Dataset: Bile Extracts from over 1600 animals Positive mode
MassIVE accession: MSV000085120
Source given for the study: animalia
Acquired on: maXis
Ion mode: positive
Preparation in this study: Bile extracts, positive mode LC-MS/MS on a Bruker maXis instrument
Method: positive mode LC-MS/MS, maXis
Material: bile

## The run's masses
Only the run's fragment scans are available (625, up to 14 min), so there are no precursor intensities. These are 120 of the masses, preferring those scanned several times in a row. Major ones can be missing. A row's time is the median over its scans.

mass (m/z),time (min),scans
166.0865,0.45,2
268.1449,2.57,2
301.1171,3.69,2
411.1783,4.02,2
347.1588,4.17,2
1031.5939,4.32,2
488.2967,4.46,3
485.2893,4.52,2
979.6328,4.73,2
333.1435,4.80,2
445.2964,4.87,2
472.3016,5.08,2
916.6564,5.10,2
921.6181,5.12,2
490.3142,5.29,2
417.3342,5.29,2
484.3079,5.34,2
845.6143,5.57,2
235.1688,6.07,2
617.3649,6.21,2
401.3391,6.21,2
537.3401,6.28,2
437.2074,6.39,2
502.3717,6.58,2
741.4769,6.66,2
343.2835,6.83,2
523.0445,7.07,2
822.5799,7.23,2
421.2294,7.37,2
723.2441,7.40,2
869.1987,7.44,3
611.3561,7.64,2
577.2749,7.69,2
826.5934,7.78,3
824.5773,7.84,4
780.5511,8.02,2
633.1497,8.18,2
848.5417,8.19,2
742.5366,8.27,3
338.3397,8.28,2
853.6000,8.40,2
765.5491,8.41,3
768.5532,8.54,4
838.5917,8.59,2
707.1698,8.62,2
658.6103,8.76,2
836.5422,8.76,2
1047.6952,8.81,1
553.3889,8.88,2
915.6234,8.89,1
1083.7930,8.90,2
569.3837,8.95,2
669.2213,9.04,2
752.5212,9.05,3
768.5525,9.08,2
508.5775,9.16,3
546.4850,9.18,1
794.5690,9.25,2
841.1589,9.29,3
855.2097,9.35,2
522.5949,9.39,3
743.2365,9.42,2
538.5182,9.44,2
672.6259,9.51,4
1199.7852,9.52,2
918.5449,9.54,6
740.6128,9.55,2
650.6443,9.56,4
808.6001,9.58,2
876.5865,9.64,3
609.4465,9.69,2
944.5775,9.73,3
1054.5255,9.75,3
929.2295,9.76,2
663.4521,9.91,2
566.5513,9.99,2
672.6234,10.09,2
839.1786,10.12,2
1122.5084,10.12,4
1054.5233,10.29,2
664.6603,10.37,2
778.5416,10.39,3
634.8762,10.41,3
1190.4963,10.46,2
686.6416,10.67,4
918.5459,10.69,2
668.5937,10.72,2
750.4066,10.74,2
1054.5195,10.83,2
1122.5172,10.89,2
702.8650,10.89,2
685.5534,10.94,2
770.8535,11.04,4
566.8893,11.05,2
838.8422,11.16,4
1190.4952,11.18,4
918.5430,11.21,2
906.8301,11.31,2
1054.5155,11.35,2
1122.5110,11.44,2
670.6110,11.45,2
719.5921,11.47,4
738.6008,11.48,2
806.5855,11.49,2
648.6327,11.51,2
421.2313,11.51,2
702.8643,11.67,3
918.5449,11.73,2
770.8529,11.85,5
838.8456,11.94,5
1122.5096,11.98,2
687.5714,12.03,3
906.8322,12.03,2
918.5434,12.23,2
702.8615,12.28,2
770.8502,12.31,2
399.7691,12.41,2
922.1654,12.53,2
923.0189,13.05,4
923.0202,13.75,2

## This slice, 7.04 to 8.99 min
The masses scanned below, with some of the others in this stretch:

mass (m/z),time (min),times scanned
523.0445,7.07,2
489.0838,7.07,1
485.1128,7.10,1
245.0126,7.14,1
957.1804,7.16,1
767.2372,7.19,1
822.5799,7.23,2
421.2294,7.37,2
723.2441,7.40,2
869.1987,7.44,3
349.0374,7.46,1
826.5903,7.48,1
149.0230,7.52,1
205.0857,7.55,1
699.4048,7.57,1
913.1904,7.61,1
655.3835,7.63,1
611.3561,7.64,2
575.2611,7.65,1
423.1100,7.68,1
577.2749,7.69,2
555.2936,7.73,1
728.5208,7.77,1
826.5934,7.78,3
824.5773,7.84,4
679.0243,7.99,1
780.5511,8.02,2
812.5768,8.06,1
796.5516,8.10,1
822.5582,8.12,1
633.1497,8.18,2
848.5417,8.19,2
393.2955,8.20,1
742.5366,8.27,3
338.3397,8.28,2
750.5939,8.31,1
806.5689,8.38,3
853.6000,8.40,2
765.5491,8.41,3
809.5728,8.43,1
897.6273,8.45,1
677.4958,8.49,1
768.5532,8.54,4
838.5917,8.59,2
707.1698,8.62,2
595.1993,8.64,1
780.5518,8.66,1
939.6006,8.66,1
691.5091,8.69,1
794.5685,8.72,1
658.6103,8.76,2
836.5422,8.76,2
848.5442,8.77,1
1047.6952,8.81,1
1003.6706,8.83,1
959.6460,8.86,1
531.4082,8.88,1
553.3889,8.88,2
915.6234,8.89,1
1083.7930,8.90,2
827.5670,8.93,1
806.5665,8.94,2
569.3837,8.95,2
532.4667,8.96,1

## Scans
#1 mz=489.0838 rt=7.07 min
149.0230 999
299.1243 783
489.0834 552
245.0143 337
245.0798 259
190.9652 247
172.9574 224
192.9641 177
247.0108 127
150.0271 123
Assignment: Likely formula C23H24Cl2O6 ([M+Na]+, ion C23H24Cl2NaO6+). Likely class: Benzene and substituted derivatives.
Assigned peaks:
489.0834 = precursor
299.1243 = C16H20NaO4+ (loss of C7H4Cl2O2)
247.0108 = C11H9ClNaO3+
149.0230 = C8H5O3+

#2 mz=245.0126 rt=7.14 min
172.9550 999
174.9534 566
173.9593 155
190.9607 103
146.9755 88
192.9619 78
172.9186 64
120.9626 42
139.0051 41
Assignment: Ion formula probably C11H11Cl2O2+.
Assigned peaks:
172.9550 = C7H3Cl2O+ (loss of C4H8O)
146.9755 = C6H5Cl2+ (loss of C5H6O2)

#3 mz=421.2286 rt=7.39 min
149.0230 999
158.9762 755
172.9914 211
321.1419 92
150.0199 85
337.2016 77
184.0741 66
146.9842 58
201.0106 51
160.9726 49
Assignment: Ion formula probably C18H39NaO7P+. A better scan would help confirm this.

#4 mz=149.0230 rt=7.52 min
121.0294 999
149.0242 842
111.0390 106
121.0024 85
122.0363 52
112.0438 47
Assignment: Composition C8H5O3+; not identified further.
Assigned peaks:
149.0242 = precursor
121.0294 = C7H5O2+ (loss of CO)

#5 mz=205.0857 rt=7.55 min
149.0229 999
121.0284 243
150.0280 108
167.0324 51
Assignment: Tentative formulas, best first: C12H13O3+ 0.74. Assuming C12H13O3+: fragment formulas: 149.0229 C8H5O3+, 121.0284 C7H5O2+. Neutral losses: C4H8 to 149.0229.

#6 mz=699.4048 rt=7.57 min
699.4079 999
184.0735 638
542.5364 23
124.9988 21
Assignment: Tentative formulas, best first: C42H53F2N4O3+ 0.39.

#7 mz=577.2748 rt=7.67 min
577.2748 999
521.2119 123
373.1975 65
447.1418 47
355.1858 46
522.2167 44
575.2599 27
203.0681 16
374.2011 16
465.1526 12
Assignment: Likely formula C32H42O8 ([M+Na]+, ion C32H42NaO8+).
Assigned peaks:
577.2748 = precursor
521.2119 = C28H34NaO8+ (loss of C4H8)
465.1526 = C24H26NaO8+ (loss of C8H16)
447.1418 = C24H24NaO7+ (loss of C8H18O)
355.1858 = C20H28NaO4+

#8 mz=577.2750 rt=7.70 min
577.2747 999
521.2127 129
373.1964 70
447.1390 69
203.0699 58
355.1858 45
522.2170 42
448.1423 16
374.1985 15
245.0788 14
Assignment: Likely formula C32H42O8 ([M+Na]+, ion C32H42NaO8+).
Assigned peaks:
577.2747 = precursor
521.2127 = C28H34NaO8+ (loss of C4H8)
447.1390 = C24H24NaO7+ (loss of C8H18O)
355.1858 = C20H28NaO4+
203.0699 = C12H11O3+

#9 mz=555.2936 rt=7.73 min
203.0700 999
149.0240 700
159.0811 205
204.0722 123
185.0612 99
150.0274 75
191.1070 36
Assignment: Comes out with scan 7, and together they fit one molecule, C32H42O8, as [M+Na]+ there and [M+H]+ here. That would make the ion C32H43O8+.
Assigned peaks:
203.0700 = C12H11O3+
185.0612 = C12H9O2+
159.0811 = C11H11O+
149.0240 = C8H5O3+

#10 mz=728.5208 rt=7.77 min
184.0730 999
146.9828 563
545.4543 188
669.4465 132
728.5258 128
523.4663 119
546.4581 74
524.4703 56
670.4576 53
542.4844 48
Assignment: Ion formula probably C38H76NNaO8P+. Likely class: Glycerophospholipids.
Assigned peaks:
728.5258 = precursor
669.4465 = C35H67NaO8P+ (loss of C3H9N)

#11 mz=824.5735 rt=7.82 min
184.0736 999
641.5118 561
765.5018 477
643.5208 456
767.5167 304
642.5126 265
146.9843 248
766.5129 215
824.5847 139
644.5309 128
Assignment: Ion formula probably C44H84NNaO9P+.
Assigned peaks:
824.5847 = precursor
767.5167 = C41H77NaO9P+ (loss of C3H7N)
765.5018 = C41H75NaO9P+ (loss of C3H9N)
146.9843 = C4H4O4P+

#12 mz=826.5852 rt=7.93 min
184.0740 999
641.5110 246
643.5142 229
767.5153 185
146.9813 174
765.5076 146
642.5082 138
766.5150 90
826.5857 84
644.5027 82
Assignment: A weak lead: PC 38:4;O, C46H84NO9P, [M+H]+. A better scan would help confirm this.
Assigned peaks:
826.5857 = precursor
767.5153 = C43H76O9P+ (loss of C3H9N)

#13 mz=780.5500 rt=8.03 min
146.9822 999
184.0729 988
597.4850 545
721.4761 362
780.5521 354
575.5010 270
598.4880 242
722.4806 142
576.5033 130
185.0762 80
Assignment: Ion formula probably C42H80NNaO8P+. Likely class: Glycerophospholipids.
Assigned peaks:
780.5521 = precursor
721.4761 = C39H71NaO8P+ (loss of C3H9N)
146.9822 = C2H5NaO4P+

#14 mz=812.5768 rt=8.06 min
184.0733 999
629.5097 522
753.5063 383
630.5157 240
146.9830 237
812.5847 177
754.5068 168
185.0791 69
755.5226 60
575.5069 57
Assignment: Ion formula probably C45H83NO9P+.
Assigned peaks:
812.5847 = precursor
755.5226 = C42H76O9P+ (loss of C3H7N)
753.5063 = C42H74O9P+ (loss of C3H9N)
575.5069 = C37H67O4+
184.0733 = C5H15NO4P+
146.9830 = C4H4O4P+

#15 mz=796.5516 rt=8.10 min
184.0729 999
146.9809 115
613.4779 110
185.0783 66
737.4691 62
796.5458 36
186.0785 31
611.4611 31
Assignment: Ion formula probably C42H80NNaO9P+.
Assigned peaks:
796.5458 = precursor
737.4691 = C39H71NaO9P+ (loss of C3H9N)
146.9809 = C2H5NaO4P+

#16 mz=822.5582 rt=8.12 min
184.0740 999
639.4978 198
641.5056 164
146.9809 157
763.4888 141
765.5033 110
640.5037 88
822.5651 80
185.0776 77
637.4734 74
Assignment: Ion formula probably C46H81NO9P+. A better scan would help confirm this.
Assigned peaks:
765.5033 = C43H74O9P+ (loss of C3H7N)
763.4888 = C43H72O9P+ (loss of C3H9N)
637.4734 = C34H70O8P+ (loss of C12H11NO)

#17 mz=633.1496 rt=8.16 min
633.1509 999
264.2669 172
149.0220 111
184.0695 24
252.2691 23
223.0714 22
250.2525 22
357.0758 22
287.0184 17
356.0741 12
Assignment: Reads as siloxane background ion. A better scan would help confirm this.

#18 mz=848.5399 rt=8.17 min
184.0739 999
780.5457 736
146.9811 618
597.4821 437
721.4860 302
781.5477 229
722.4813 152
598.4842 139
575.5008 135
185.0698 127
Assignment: Ion formula probably C45H80NNaO10P+. Another ion of the same compound would help confirm this.
Assigned peaks:
146.9811 = C2H5NaO4P+

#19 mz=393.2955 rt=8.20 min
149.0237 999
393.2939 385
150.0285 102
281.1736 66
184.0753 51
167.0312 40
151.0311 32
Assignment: Likely formula C22H42O4 ([M+Na]+, ion C22H42NaO4+).

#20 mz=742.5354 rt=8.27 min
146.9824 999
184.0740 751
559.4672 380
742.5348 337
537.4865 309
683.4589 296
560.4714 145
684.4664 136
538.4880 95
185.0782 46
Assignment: Likely the lipid PC 31:0 (C39H78NO8P, [M+Na]+).
Assigned peaks:
742.5348 = precursor
683.4589 = C36H69NaO8P+ (loss of C3H9N)
146.9824 = C2H5NaO4P+

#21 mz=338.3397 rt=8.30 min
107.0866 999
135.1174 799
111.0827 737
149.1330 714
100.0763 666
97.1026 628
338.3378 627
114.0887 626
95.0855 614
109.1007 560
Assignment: Likely formula C22H43NO ([M+H]+, ion C22H44NO+).

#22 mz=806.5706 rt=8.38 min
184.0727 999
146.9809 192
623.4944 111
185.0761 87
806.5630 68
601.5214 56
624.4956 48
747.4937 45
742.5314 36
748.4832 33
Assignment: Likely formula C46H80NO8P ([M+H]+, ion C46H81NO8P+). Likely class: Glycerophospholipids.
Assigned peaks:
806.5630 = precursor
747.4937 = C43H72O8P+ (loss of C3H9N)
601.5214 = C39H69O4+
184.0727 = C5H15NO4P+

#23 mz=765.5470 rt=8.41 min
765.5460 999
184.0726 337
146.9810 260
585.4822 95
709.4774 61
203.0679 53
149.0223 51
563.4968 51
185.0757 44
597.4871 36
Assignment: Ion formula probably C43H78N2O7P+. A better scan would help confirm this.

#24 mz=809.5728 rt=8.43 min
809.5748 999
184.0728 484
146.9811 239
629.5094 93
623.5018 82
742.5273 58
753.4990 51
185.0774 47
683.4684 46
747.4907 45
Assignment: Ion formula probably C45H82N2O8P+. A better scan would help confirm this.
Assigned peaks:
809.5748 = precursor
683.4684 = C38H68O8P+ (loss of C7H14N2)
184.0728 = C5H15NO4P+

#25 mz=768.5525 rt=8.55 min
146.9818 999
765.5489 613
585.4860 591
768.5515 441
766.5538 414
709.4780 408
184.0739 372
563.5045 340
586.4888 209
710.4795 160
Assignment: Ion formula probably C41H80NNaO8P+. Likely class: Glycerophospholipids.
Assigned peaks:
768.5515 = precursor
709.4780 = C38H71NaO8P+ (loss of C3H9N)
146.9818 = C2H5NaO4P+

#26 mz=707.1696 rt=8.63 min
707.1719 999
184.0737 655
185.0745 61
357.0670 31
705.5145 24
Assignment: Reads as siloxane background ion. A better scan would help confirm this.

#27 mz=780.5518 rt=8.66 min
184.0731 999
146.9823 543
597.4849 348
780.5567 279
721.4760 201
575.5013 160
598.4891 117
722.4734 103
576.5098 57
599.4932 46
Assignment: Ion formula probably C42H80NNaO8P+. Likely class: Glycerophospholipids.
Assigned peaks:
780.5567 = precursor
722.4734 = C38H70NNaO8P+ (loss of C4H10)
721.4760 = C39H71NaO8P+ (loss of C3H9N)
146.9823 = C2H5NaO4P+

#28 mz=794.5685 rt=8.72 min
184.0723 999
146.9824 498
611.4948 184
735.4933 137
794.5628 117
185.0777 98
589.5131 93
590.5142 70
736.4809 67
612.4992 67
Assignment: Likely formula C45H80NO8P ([M+H]+, ion C45H81NO8P+). Likely class: Glycerophospholipids. A better scan would help confirm this.
Assigned peaks:
794.5628 = precursor
735.4933 = C42H72O8P+ (loss of C3H9N)
590.5142 = C37H68NO4+
184.0723 = C5H15NO4P+

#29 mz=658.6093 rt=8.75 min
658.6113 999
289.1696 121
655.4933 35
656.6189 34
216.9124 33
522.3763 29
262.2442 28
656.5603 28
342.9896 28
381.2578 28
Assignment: Composition C41H81NNaO3+; not identified further. Another ion of the same compound would help confirm this.

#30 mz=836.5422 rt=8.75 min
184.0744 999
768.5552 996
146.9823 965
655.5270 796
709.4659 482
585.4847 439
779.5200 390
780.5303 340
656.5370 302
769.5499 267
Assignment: Likely the lipid PC 38:7;O2 (C46H78NO10P, [M+H]+).
Assigned peaks:
779.5200 = C44H76O9P+ (loss of C2H3NO)
585.4847 = C38H65O4+

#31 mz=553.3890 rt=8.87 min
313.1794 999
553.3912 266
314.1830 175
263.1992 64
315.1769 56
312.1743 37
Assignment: Likely formula C30H58O5S ([M+Na]+, ion C30H58NaO5S+).
Possible structures for C30H58O5S [M+Na]+ (probability):
Didodecyl 3,3'-sulphinylbispropionate, CCCCCCCCCCCCOC(=O)CC[S+]([O-])CCC(=O)OCCCCCCCCCCCC 0.37
none of these 0.63
Assigned peaks:
553.3912 = precursor
313.1794 = C15H30NaO3S+

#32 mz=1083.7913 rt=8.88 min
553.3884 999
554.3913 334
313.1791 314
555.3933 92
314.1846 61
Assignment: Comes out with scan 31, and together they fit one molecule, C30H58O5S, as [M+Na]+ there and [2M+Na]+ here. That would make the ion C60H116NaO10S2+.

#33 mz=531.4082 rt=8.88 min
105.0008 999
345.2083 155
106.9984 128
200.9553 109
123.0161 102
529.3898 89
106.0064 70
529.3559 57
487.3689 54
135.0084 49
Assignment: Elutes with scan 31, and together they fit one molecule, C30H58O5S, as [M+Na]+ there and [M+H]+ here. So this ion is probably C30H59O5S+.
Possible structures for C30H58O5S [M+H]+ (probability):
Didodecyl 3,3'-sulphinylbispropionate, CCCCCCCCCCCCOC(=O)CC[S+]([O-])CCC(=O)OCCCCCCCCCCCC 0.29
none of these 0.71
Assigned peaks:
345.2083 = C18H33O4S+ (loss of C12H26O)
106.9984 = C2H3O5+
105.0008 = C3H5O2S+

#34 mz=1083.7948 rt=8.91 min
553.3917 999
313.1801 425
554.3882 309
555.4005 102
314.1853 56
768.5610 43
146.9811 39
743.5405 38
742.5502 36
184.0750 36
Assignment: Comes out with scan 31, and together they fit one molecule, C30H58O5S, as [M+Na]+ there and [2M+Na]+ here. So this ion is probably C60H116NaO10S2+.

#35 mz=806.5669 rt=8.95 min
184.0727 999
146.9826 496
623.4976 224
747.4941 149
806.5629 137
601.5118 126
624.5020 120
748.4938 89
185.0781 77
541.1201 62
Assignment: Likely formula C46H80NO8P ([M+H]+, ion C46H81NO8P+). Likely class: Glycerophospholipids.
Assigned peaks:
806.5629 = precursor
748.4938 = C42H71NO8P+ (loss of C4H10)
747.4941 = C43H72O8P+ (loss of C3H9N)
184.0727 = C5H15NO4P+
146.9826 = C4H4O4P+

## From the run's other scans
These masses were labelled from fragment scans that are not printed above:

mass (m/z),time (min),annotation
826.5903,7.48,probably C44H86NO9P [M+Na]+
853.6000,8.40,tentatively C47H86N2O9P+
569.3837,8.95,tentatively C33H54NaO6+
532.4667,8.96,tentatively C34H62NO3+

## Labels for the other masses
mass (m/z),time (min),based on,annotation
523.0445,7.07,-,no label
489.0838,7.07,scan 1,probably C23H24Cl2O6 [M+Na]+
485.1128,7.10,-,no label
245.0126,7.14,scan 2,tentatively C11H11Cl2O2+
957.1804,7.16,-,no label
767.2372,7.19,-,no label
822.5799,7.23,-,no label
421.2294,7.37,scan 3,tentatively C18H39NaO7P+
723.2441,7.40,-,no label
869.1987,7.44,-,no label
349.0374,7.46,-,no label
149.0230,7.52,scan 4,C8H5O3+
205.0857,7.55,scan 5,no label
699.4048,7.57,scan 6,no label
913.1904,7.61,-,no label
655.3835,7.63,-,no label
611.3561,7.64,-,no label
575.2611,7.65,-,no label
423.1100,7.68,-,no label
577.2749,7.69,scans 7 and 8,probably C32H42O8 [M+Na]+
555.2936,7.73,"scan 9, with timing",probably [M+H]+ of the molecule that gives 577.2749 (C32H42O8)
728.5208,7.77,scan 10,tentatively C38H76NNaO8P+
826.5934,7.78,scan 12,"tentatively PC 38:4;O, C46H84NO9P [M+H]+"
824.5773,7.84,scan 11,tentatively C44H84NNaO9P+
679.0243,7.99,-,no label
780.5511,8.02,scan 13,tentatively C42H80NNaO8P+
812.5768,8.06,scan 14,tentatively C45H83NO9P+
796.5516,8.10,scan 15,tentatively C42H80NNaO9P+
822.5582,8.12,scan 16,tentatively C46H81NO9P+
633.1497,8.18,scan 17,probably a siloxane background ion
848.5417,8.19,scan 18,tentatively C45H80NNaO10P+
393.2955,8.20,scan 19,probably C22H42O4 [M+Na]+
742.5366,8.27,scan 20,"likely PC 31:0, C39H78NO8P [M+Na]+"
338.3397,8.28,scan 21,probably C22H43NO [M+H]+
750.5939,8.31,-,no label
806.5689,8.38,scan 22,probably C46H80NO8P [M+H]+
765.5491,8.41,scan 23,tentatively C43H78N2O7P+
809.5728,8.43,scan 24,tentatively C45H82N2O8P+
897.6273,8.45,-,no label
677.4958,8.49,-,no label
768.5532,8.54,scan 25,tentatively C41H80NNaO8P+
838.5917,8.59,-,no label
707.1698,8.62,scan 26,probably a siloxane background ion
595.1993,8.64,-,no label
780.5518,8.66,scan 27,tentatively C42H80NNaO8P+
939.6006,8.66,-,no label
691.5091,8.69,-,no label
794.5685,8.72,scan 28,probably C45H80NO8P [M+H]+
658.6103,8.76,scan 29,probably C41H81NNaO3+
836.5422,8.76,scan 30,"likely PC 38:7;O2, C46H78NO10P [M+H]+"
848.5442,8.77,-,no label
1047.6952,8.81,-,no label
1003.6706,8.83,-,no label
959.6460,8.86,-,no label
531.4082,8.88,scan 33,probably C30H58O5S [M+H]+
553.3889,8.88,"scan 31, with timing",probably [M+Na]+ of the molecule that gives 531.4082 (C30H58O5S)
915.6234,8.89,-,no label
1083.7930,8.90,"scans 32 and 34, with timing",probably [2M+Na]+ of the molecule that gives 531.4082 (C30H58O5S)
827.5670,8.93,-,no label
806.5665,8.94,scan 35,probably C46H80NO8P [M+H]+

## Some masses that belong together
- At 7.69 min, 2 masses probably come from one molecule, C32H42O8: 577.2749 [M+Na]+ and 555.2936 [M+H]+.
- At 8.88 min, 3 masses probably come from one molecule, C30H58O5S: 531.4082 [M+H]+, 553.3889 [M+Na]+ and 1083.7930 [2M+Na]+.